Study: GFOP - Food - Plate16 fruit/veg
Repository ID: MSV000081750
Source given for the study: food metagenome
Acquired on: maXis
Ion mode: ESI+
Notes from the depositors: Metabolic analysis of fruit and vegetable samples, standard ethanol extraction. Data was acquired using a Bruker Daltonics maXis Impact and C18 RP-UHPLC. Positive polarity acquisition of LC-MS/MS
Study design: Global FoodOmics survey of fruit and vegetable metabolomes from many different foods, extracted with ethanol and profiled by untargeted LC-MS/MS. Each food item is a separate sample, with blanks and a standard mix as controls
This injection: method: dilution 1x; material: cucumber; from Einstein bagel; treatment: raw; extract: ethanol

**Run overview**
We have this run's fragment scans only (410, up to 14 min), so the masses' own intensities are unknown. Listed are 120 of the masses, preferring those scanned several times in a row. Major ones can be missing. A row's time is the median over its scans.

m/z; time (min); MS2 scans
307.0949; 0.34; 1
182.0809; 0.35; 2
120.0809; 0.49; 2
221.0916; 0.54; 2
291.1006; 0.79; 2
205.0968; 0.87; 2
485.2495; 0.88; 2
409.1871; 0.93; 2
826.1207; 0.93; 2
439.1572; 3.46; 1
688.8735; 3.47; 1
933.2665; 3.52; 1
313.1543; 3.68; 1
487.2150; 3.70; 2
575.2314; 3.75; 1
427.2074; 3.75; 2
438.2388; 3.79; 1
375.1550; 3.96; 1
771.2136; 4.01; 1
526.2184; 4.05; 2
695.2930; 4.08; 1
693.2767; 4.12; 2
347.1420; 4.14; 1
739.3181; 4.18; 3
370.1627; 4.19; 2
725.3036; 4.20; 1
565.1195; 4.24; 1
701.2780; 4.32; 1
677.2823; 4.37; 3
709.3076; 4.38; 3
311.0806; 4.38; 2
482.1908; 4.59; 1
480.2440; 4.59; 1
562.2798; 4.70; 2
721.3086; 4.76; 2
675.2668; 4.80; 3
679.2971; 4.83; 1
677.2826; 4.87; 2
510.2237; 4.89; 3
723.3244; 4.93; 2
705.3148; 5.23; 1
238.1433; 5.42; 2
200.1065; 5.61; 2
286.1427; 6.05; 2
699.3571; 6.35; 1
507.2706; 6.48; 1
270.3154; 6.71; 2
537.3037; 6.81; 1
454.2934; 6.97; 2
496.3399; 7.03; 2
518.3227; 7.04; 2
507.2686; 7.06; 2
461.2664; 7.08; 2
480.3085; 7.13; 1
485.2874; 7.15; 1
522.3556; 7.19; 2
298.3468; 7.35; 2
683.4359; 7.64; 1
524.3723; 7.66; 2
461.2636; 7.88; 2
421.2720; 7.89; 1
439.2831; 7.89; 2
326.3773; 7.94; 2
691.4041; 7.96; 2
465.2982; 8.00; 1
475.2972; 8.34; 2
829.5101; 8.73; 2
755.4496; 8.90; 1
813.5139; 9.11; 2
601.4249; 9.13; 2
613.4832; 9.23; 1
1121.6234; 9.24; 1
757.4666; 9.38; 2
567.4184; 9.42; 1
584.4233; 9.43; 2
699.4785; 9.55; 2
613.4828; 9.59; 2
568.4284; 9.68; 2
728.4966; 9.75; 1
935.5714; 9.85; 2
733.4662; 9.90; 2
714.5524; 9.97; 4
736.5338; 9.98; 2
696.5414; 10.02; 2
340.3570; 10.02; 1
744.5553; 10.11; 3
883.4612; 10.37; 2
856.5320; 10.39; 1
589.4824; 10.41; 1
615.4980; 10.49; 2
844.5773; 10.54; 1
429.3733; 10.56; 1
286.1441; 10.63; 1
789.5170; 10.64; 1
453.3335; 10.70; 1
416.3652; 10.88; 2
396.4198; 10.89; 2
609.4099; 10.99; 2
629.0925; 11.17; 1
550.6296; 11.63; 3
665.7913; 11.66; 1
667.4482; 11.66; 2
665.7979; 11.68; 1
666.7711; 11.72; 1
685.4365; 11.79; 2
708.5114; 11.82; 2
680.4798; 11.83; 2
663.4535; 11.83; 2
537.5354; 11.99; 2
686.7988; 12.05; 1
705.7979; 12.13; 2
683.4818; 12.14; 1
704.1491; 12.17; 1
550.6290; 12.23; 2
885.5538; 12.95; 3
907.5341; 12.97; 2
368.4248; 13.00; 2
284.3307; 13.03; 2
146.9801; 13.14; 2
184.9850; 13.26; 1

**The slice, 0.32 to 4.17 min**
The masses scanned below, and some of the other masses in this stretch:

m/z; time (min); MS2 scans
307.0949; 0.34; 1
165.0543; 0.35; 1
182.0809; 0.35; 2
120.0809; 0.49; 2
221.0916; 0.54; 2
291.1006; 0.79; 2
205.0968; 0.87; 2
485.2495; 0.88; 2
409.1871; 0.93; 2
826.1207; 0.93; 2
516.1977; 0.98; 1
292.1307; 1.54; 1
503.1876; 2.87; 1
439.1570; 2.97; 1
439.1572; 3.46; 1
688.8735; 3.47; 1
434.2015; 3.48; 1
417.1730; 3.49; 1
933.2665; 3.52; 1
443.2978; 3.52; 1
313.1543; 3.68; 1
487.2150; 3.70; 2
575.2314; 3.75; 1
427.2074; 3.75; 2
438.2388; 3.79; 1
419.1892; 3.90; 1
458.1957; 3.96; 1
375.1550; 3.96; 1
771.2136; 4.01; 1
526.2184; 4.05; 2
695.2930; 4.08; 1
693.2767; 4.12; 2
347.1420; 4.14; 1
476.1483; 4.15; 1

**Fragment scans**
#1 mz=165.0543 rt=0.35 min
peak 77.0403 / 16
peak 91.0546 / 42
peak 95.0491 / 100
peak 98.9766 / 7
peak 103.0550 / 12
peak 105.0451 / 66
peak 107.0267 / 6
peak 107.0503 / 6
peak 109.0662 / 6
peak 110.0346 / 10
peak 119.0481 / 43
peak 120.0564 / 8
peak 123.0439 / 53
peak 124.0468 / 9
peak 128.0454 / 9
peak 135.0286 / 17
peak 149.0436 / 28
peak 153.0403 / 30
Ion formula C9H9O3+; adduct and structure open. Another ion of the same compound would help confirm this.

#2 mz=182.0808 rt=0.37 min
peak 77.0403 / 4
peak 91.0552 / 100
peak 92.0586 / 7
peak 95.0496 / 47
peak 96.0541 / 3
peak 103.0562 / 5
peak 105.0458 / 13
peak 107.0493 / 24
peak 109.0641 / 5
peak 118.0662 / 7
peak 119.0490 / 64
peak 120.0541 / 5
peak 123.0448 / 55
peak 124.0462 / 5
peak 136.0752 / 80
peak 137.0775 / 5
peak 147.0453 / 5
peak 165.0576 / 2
C9H11NO3, seen as [M+H]+. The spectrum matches Tyrosine, NC(Cc1ccc(O)cc1)C(=O)O (MSI level 2). A positional isomer or stereoisomer could give the same spectrum.
Fragment ions: m/z 136.0752 C8H10NO+ tyrosine immonium; m/z 123.0448 C7H7O2+ loss of C2H5NO; m/z 119.0490 C8H7O+ loss of CH5NO2; m/z 109.0641 C7H9O+ (piece *Cc1ccc(O)cc1); m/z 107.0493 C7H7O+ hydroxybenzyl; m/z 95.0496 C6H7O+ (piece *c1ccc(O)cc1); m/z 91.0552 C7H7+ benzyl/tropylium

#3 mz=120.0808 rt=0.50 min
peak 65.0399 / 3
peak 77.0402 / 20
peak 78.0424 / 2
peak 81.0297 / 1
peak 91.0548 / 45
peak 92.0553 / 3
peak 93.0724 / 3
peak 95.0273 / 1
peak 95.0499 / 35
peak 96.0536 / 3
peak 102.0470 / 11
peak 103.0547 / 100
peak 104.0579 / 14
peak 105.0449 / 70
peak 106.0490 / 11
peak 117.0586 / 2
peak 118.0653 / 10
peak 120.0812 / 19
Ion formula C8H10N+; adduct and structure open. Possibly formed in the source.

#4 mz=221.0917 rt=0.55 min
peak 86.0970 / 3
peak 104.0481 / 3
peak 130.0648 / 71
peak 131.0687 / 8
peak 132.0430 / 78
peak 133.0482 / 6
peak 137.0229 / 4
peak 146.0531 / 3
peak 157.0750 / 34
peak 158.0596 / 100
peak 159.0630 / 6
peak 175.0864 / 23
[M+H]+ of C11H12N2O3; best candidate, uncertain: Oxindolylalanine, NC(CC1C(=O)Nc2ccccc21)C(=O)O. Estimated probability 0.55.
Possible structures for C11H12N2O3 [M+H]+ (probability): 0.55 Oxindolylalanine, NC(CC1C(=O)Nc2ccccc21)C(=O)O; 0.06 O=C(O)C1CC2c3ccccc3NOC2N1; 0.05 O=C(O)C1CC2(O)c3ccccc3NC2N1; 0.34 not listed
Fragment ions: m/z 175.0864 C10H11N2O+ loss of CH2O2; m/z 158.0596 C10H8NO+ loss of CH5NO2; m/z 137.0229 C7H5O3+ loss of C4H8N2; m/z 130.0648 C9H8N+ loss of C2H5NO3

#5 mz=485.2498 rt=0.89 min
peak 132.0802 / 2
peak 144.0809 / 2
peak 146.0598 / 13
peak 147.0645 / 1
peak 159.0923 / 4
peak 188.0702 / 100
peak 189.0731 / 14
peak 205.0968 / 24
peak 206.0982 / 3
Ranked ion formulas (unconfirmed): C24H41N2O4S2+ 0.10.

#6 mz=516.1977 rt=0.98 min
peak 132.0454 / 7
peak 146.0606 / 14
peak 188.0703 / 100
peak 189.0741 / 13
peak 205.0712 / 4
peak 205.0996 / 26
Ranked ion formulas (unconfirmed): C28H31NNaO7+ 0.18.

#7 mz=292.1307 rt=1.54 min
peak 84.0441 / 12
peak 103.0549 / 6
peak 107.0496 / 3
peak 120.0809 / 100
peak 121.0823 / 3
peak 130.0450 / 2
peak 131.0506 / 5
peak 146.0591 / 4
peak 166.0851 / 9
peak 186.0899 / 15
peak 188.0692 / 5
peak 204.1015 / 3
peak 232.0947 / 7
Ranked ion formulas (unconfirmed): C12H23NO5P+ 0.62. Top candidate: [M+H]+ of C12H22NO5P. Assuming C12H23NO5P+: peaks explained: 188.0692 C4H15NO5P+, 186.0899 C5H17NO4P+, 120.0809 C8H10N+, 103.0549 C8H7+, 84.0441 C4H6NO+.

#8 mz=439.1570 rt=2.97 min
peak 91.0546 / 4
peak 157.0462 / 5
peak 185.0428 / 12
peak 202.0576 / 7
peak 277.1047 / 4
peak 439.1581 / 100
Best ion formula, uncertain: C19H28NaO10+. Estimated probability 0.90.
Fragment ions: m/z 439.1581 C19H28NaO10+ (precursor); m/z 277.1047 C13H18NaO5+; m/z 185.0428 C6H10NaO5+; m/z 157.0462 C5H10NaO4+; m/z 91.0546 C7H7+

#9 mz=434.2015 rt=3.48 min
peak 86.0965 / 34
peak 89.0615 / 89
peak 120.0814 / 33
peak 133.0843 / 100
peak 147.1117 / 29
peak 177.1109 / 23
By mass alone: 120.0814 C8H10N+, 86.0965 C5H12N+. Often a marker: 120.0814 (phenylalanine immonium), 86.0965 (leucine or isoleucine immonium); isomers are possible.

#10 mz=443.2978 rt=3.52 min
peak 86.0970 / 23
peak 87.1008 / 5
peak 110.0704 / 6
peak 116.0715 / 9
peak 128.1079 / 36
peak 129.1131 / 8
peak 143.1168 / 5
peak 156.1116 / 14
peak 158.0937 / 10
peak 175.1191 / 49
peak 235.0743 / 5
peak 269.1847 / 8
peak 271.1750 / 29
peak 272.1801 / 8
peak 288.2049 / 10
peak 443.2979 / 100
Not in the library, but it fragments like IIR (CCC(C)C(N)C(=O)NC(C(=O)NC(CCCN=C(N)N)C(=O)O)C(C)CC) offset by +42.0106 = +C2H2O. Likely C20H38N6O5, observed as [M+H]+. The link is tentative.
Fragment ions: m/z 443.2979 C20H39N6O5+ (precursor); m/z 271.1750 C12H23N4O3+; m/z 175.1191 C6H15N4O2+; m/z 128.1079 C7H14NO+; m/z 116.0715 C5H10NO2+; m/z 110.0704 C5H8N3+; m/z 86.0970 C5H12N+

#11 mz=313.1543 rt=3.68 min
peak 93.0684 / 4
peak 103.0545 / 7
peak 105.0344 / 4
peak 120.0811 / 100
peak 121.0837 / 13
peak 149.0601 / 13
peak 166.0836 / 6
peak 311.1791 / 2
[M+H]+ of C18H20N2O3; a weak lead is Phe-Phe, NC(Cc1ccccc1)C(=O)NC(Cc1ccccc1)C(=O)O or something close to it. Estimated probability 0.64. Likely class: Carboxylic acids and derivatives.
Fragment ions: m/z 149.0601 C9H9O2+; m/z 120.0811 C8H10N+; m/z 105.0344 C7H5O+; m/z 103.0545 C8H7+

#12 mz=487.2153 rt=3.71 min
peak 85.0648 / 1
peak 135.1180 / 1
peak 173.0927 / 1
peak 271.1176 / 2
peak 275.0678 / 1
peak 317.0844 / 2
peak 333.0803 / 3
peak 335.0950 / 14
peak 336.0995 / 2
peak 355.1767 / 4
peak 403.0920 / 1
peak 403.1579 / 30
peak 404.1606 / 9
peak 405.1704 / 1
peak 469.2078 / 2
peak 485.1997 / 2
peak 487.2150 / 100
Ranked ion formulas (unconfirmed): C22H32N4NaO7+ 0.08.

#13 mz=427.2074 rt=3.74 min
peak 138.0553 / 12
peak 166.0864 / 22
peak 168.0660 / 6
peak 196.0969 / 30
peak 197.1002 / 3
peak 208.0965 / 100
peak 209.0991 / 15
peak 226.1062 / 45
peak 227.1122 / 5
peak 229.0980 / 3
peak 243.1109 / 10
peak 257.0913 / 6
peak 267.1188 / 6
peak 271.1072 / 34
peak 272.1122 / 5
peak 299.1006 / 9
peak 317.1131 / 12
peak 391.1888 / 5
By mass alone: 168.0660 C8H10NO3+, 138.0553 C7H8NO2+.

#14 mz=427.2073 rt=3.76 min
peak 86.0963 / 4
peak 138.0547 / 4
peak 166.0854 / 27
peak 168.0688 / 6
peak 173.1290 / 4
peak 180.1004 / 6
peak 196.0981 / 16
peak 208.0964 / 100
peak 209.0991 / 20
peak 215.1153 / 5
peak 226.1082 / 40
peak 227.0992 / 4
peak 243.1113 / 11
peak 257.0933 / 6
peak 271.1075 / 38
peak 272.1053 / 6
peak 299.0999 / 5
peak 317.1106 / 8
Not annotated.

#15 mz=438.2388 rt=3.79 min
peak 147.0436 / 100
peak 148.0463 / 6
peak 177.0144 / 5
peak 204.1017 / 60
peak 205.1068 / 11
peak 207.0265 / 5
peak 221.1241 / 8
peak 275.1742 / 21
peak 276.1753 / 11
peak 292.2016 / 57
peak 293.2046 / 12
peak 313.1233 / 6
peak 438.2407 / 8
Tentative: Dicoumaroyl Spermidine (C25H31N3O4, [M+H]+), O=C(C=Cc1ccc(O)cc1)NCCCCNCCCNC(=O)C=Cc1ccc(O)cc1, or a close isomer. Belongs to Benzenoids > Benzene and substituted derivatives.
Fragment ions: m/z 438.2407 C25H32N3O4+ (precursor); m/z 292.2016 C16H26N3O2+; m/z 276.1753 C20H22N+; m/z 275.1742 C16H23N2O2+; m/z 204.1017 C12H14NO2+; m/z 147.0436 C9H7O2+

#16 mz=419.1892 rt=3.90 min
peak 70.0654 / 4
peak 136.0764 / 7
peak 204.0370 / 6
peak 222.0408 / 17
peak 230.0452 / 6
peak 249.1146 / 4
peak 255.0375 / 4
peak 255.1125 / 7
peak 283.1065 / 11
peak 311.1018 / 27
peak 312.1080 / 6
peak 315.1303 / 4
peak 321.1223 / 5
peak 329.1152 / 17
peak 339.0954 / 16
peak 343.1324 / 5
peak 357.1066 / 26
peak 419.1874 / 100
By mass alone: 136.0764 C8H10NO+, 70.0654 C4H8N+. Often a marker: 136.0764 (tyrosine immonium), 70.0654 (proline immonium); isomers are possible.

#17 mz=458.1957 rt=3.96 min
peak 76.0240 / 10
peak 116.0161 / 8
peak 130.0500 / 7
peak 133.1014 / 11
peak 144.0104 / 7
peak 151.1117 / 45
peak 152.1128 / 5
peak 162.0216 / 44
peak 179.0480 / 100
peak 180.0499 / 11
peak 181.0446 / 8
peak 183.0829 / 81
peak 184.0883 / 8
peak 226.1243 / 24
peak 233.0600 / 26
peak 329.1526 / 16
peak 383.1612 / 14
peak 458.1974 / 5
Ion C20H32N3O7S+, likely [M+H]+ of C20H31N3O7S; structure open. Estimated probability 0.91. Likely class: Carboxylic acids and derivatives.
Fragment ions: m/z 458.1974 C20H32N3O7S+ (precursor); m/z 329.1526 C15H25N2O4S+; m/z 181.0446 C4H9N2O6+; m/z 179.0480 C5H11N2O3S+; m/z 162.0216 C5H8NO3S+; m/z 151.1117 C10H15O+; m/z 133.1014 C10H13+; m/z 130.0500 C5H8NO3+; m/z 116.0161 C4H6NOS+

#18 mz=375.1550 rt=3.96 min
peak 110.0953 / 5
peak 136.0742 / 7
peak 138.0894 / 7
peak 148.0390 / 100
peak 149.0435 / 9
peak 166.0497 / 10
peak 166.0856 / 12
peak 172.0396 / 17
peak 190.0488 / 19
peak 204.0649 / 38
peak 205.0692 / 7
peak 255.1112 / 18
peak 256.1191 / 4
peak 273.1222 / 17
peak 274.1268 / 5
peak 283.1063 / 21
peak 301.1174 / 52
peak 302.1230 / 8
Ion C19H23N2O6+, likely [M+H]+ of C19H22N2O6; structure open. Estimated probability 0.83.
Fragment ions: m/z 301.1174 C16H17N2O4+ loss of C3H6O2; m/z 283.1063 C16H15N2O3+ loss of C3H8O3; m/z 273.1222 C15H17N2O3+; m/z 256.1191 C12H18NO5+; m/z 255.1112 C12H17NO5+•; m/z 204.0649 C11H10NO3+; m/z 172.0396 C10H6NO2+; m/z 166.0856 C9H12NO2+; m/z 166.0497 C8H8NO3+; m/z 148.0390 C8H6NO2+

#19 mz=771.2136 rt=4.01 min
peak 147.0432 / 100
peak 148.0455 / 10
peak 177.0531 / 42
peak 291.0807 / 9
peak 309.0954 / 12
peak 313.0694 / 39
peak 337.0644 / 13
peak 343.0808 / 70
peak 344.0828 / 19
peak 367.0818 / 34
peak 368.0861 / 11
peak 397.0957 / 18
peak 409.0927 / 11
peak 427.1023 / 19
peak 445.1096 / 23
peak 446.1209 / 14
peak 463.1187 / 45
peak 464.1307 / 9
Ion formula C37H39O18+; adduct and structure open. Estimated probability 1.00.
Fragment ions: m/z 446.1209 C22H22O10+•; m/z 427.1023 C22H19O9+; m/z 409.0927 C22H17O8+; m/z 397.0957 C14H21O13+; m/z 367.0818 C20H15O7+; m/z 343.0808 C18H15O7+; m/z 313.0694 C17H13O6+; m/z 309.0954 C15H17O7+; m/z 147.0432 C9H7O2+

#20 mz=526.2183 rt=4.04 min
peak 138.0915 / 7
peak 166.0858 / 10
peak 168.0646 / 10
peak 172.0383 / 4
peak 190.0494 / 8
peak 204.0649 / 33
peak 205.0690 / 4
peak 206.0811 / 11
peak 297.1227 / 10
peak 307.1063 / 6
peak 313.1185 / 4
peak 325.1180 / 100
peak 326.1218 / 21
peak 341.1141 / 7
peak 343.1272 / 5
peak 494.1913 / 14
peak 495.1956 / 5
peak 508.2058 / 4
Ion C27H32N3O8+, likely [M+H]+ of C27H31N3O8; structure open. Estimated probability 0.78.
Fragment ions: m/z 494.1913 C26H28N3O7+ loss of CH4O; m/z 341.1141 C18H17N2O5+; m/z 325.1180 C18H17N2O4+; m/z 307.1063 C18H15N2O3+; m/z 297.1227 C17H17N2O3+; m/z 206.0811 C11H12NO3+; m/z 204.0649 C11H10NO3+; m/z 190.0494 C10H8NO3+; m/z 166.0858 C9H12NO2+; m/z 138.0915 C8H12NO+

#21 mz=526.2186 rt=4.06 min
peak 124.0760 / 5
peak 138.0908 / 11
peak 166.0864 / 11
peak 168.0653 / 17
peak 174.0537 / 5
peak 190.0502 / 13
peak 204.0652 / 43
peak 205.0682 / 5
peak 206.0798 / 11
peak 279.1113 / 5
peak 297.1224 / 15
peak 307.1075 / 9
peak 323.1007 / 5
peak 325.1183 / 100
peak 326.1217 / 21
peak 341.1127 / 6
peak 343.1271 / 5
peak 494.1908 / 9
Ion C27H32N3O8+, likely [M+H]+ of C27H31N3O8; structure open. Estimated probability 0.77.
Fragment ions: m/z 494.1908 C26H28N3O7+ loss of CH4O; m/z 341.1127 C18H17N2O5+; m/z 325.1183 C18H17N2O4+; m/z 307.1075 C18H15N2O3+; m/z 297.1224 C17H17N2O3+; m/z 204.0652 C11H10NO3+; m/z 190.0502 C10H8NO3+; m/z 168.0653 C8H10NO3+; m/z 166.0864 C9H12NO2+; m/z 138.0908 C8H12NO+; m/z 124.0760 C7H10NO+

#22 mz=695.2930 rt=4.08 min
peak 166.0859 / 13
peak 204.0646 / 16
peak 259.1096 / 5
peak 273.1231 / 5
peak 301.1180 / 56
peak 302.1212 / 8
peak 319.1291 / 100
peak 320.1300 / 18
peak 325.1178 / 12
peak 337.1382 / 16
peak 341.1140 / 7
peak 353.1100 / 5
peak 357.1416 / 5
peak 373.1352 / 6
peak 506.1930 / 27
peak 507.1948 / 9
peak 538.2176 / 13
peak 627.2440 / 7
Best ion formula, uncertain: C35H43N4O11+. Estimated probability 0.78. Likely class: Tetrapyrroles and derivatives.
Possible structures for C35H42N4O11 [M+H]+ (probability): 0.05 COC(=O)C1C(=O)c2c([nH]c(Cc3[nH]c(C=O)c(C)c3CCO)c2C)C1c1[nH]c(CC2NC(=O)C(C(O)CO)=C2C)c(C)c1CC(O)C(=O)O (in silico); 0.05 COC(=O)C1C(=O)c2c([nH]c(Cc3[nH]c(C=O)c(C)c3CCO)c2C)C1c1[nH]c(CC2NC(=O)C(C(O)CO)=C2C)c(CO)c1CCC(=O)O (in silico); 0.90 not listed
Fragment ions: m/z 627.2440 C34H35N4O8+; m/z 538.2176 C28H32N3O8+; m/z 506.1930 C27H28N3O7+; m/z 357.1416 C14H21N4O7+; m/z 341.1140 C18H17N2O5+; m/z 337.1382 C16H21N2O6+; m/z 325.1178 C18H17N2O4+; m/z 319.1291 C16H19N2O5+; m/z 301.1180 C16H17N2O4+; m/z 273.1231 C15H17N2O3+; m/z 166.0859 C9H12NO2+

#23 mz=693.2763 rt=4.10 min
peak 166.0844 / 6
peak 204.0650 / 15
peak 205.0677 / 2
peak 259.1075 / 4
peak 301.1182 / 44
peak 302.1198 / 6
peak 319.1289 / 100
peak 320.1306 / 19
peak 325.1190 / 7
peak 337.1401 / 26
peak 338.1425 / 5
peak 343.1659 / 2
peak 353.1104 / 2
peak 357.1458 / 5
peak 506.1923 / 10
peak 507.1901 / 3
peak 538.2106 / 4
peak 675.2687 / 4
Ion C35H41N4O11+, likely [M+H]+ of C35H40N4O11; structure open. Estimated probability 0.72.
Possible structures for C35H40N4O11 [M+H]+ (probability): 0.11 COC(=O)C1C(=O)c2c([nH]c(Cc3[nH]c(C=O)c(C)c3CCO)c2C)C1c1[nH]c(C=C2NC(=O)C(C(O)CO)=C2CO)c(C)c1CCC(=O)O (in silico); 0.89 not listed
Fragment ions: m/z 506.1923 C27H28N3O7+; m/z 357.1458 C19H21N2O5+; m/z 337.1401 C16H21N2O6+; m/z 325.1190 C18H17N2O4+; m/z 319.1289 C16H19N2O5+; m/z 301.1182 C16H17N2O4+; m/z 259.1075 C14H15N2O3+; m/z 204.0650 C11H10NO3+

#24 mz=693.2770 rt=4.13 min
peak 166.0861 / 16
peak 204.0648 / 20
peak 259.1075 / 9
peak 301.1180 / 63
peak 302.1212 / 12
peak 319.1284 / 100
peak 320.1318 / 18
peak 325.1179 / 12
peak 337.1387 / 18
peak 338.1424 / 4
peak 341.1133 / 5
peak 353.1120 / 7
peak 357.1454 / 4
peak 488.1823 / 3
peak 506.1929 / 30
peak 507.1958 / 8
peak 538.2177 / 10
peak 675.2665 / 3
Ion C35H41N4O11+, likely [M+H]+ of C35H40N4O11; structure open. Estimated probability 0.71.
Possible structures for C35H40N4O11 [M+H]+ (probability): 0.11 COC(=O)C1C(=O)c2c([nH]c(Cc3[nH]c(C=O)c(C)c3CCO)c2C)C1c1[nH]c(C=C2NC(=O)C(C(O)CO)=C2CO)c(C)c1CCC(=O)O (in silico); 0.89 not listed
Fragment ions: m/z 538.2177 C28H32N3O8+; m/z 506.1929 C27H28N3O7+; m/z 357.1454 C19H21N2O5+; m/z 353.1120 C19H17N2O5+; m/z 341.1133 C18H17N2O5+; m/z 337.1387 C16H21N2O6+; m/z 325.1179 C18H17N2O4+; m/z 319.1284 C16H19N2O5+; m/z 301.1180 C16H17N2O4+; m/z 259.1075 C14H15N2O3+; m/z 204.0648 C11H10NO3+; m/z 166.0861 C9H12NO2+

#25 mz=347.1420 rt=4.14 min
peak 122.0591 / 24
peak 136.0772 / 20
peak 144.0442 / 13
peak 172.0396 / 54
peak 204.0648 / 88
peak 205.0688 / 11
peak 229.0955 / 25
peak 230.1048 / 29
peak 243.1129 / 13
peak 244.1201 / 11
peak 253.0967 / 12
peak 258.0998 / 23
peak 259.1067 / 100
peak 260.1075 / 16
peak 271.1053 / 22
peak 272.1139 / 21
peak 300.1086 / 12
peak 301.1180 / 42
No annotation.

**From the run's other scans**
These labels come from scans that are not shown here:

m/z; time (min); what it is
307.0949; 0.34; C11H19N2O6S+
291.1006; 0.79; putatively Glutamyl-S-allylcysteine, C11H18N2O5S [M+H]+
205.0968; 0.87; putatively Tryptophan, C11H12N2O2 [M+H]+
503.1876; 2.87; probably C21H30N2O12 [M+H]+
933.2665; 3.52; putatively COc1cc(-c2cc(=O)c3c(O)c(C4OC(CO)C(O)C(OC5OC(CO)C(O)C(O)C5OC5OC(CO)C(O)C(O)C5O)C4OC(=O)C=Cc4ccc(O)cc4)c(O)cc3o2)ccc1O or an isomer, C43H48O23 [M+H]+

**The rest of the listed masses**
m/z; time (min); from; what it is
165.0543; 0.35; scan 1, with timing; probably [M+H-NH3]+ of the molecule that gives 182.0809 (putatively Tyrosine)
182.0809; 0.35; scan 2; putatively Tyrosine, C9H11NO3 [M+H]+
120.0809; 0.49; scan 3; probably C8H10N+
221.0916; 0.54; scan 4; tentatively Oxindolylalanine, C11H12N2O3 [M+H]+
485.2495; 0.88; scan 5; no label
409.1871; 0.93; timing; probably [2M+H]+ of the molecule that gives 205.0968 (putatively Tryptophan)
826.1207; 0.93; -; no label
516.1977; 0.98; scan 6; no label
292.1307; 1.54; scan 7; no label
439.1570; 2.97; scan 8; tentatively C19H28NaO10+
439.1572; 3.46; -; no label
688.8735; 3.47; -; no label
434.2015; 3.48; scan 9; no label
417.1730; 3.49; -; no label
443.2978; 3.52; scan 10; probably C20H38N6O5 [M+H]+
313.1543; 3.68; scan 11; tentatively Phe-Phe or an isomer, C18H20N2O3 [M+H]+
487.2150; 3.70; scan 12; no label
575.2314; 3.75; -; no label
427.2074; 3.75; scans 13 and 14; no label
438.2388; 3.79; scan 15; tentatively Dicoumaroyl Spermidine or an isomer, C25H31N3O4 [M+H]+
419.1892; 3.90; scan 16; no label
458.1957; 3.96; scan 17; probably C20H31N3O7S [M+H]+
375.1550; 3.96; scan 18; probably C19H22N2O6 [M+H]+
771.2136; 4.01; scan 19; C37H39O18+
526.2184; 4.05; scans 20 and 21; probably C27H31N3O8 [M+H]+
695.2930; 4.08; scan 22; tentatively C35H43N4O11+
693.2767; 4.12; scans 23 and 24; probably C35H40N4O11 [M+H]+
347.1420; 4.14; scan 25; no label
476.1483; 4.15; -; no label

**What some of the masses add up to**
- At 0.35 min, 2 masses probably come from one molecule, putatively Tyrosine (C9H11NO3): 182.0809 [M+H]+ and 165.0543 [M+H-NH3]+.
- At 0.87 min, 2 masses probably come from one molecule, putatively Tryptophan (C11H12N2O2): 205.0968 [M+H]+ and 409.1871 [2M+H]+.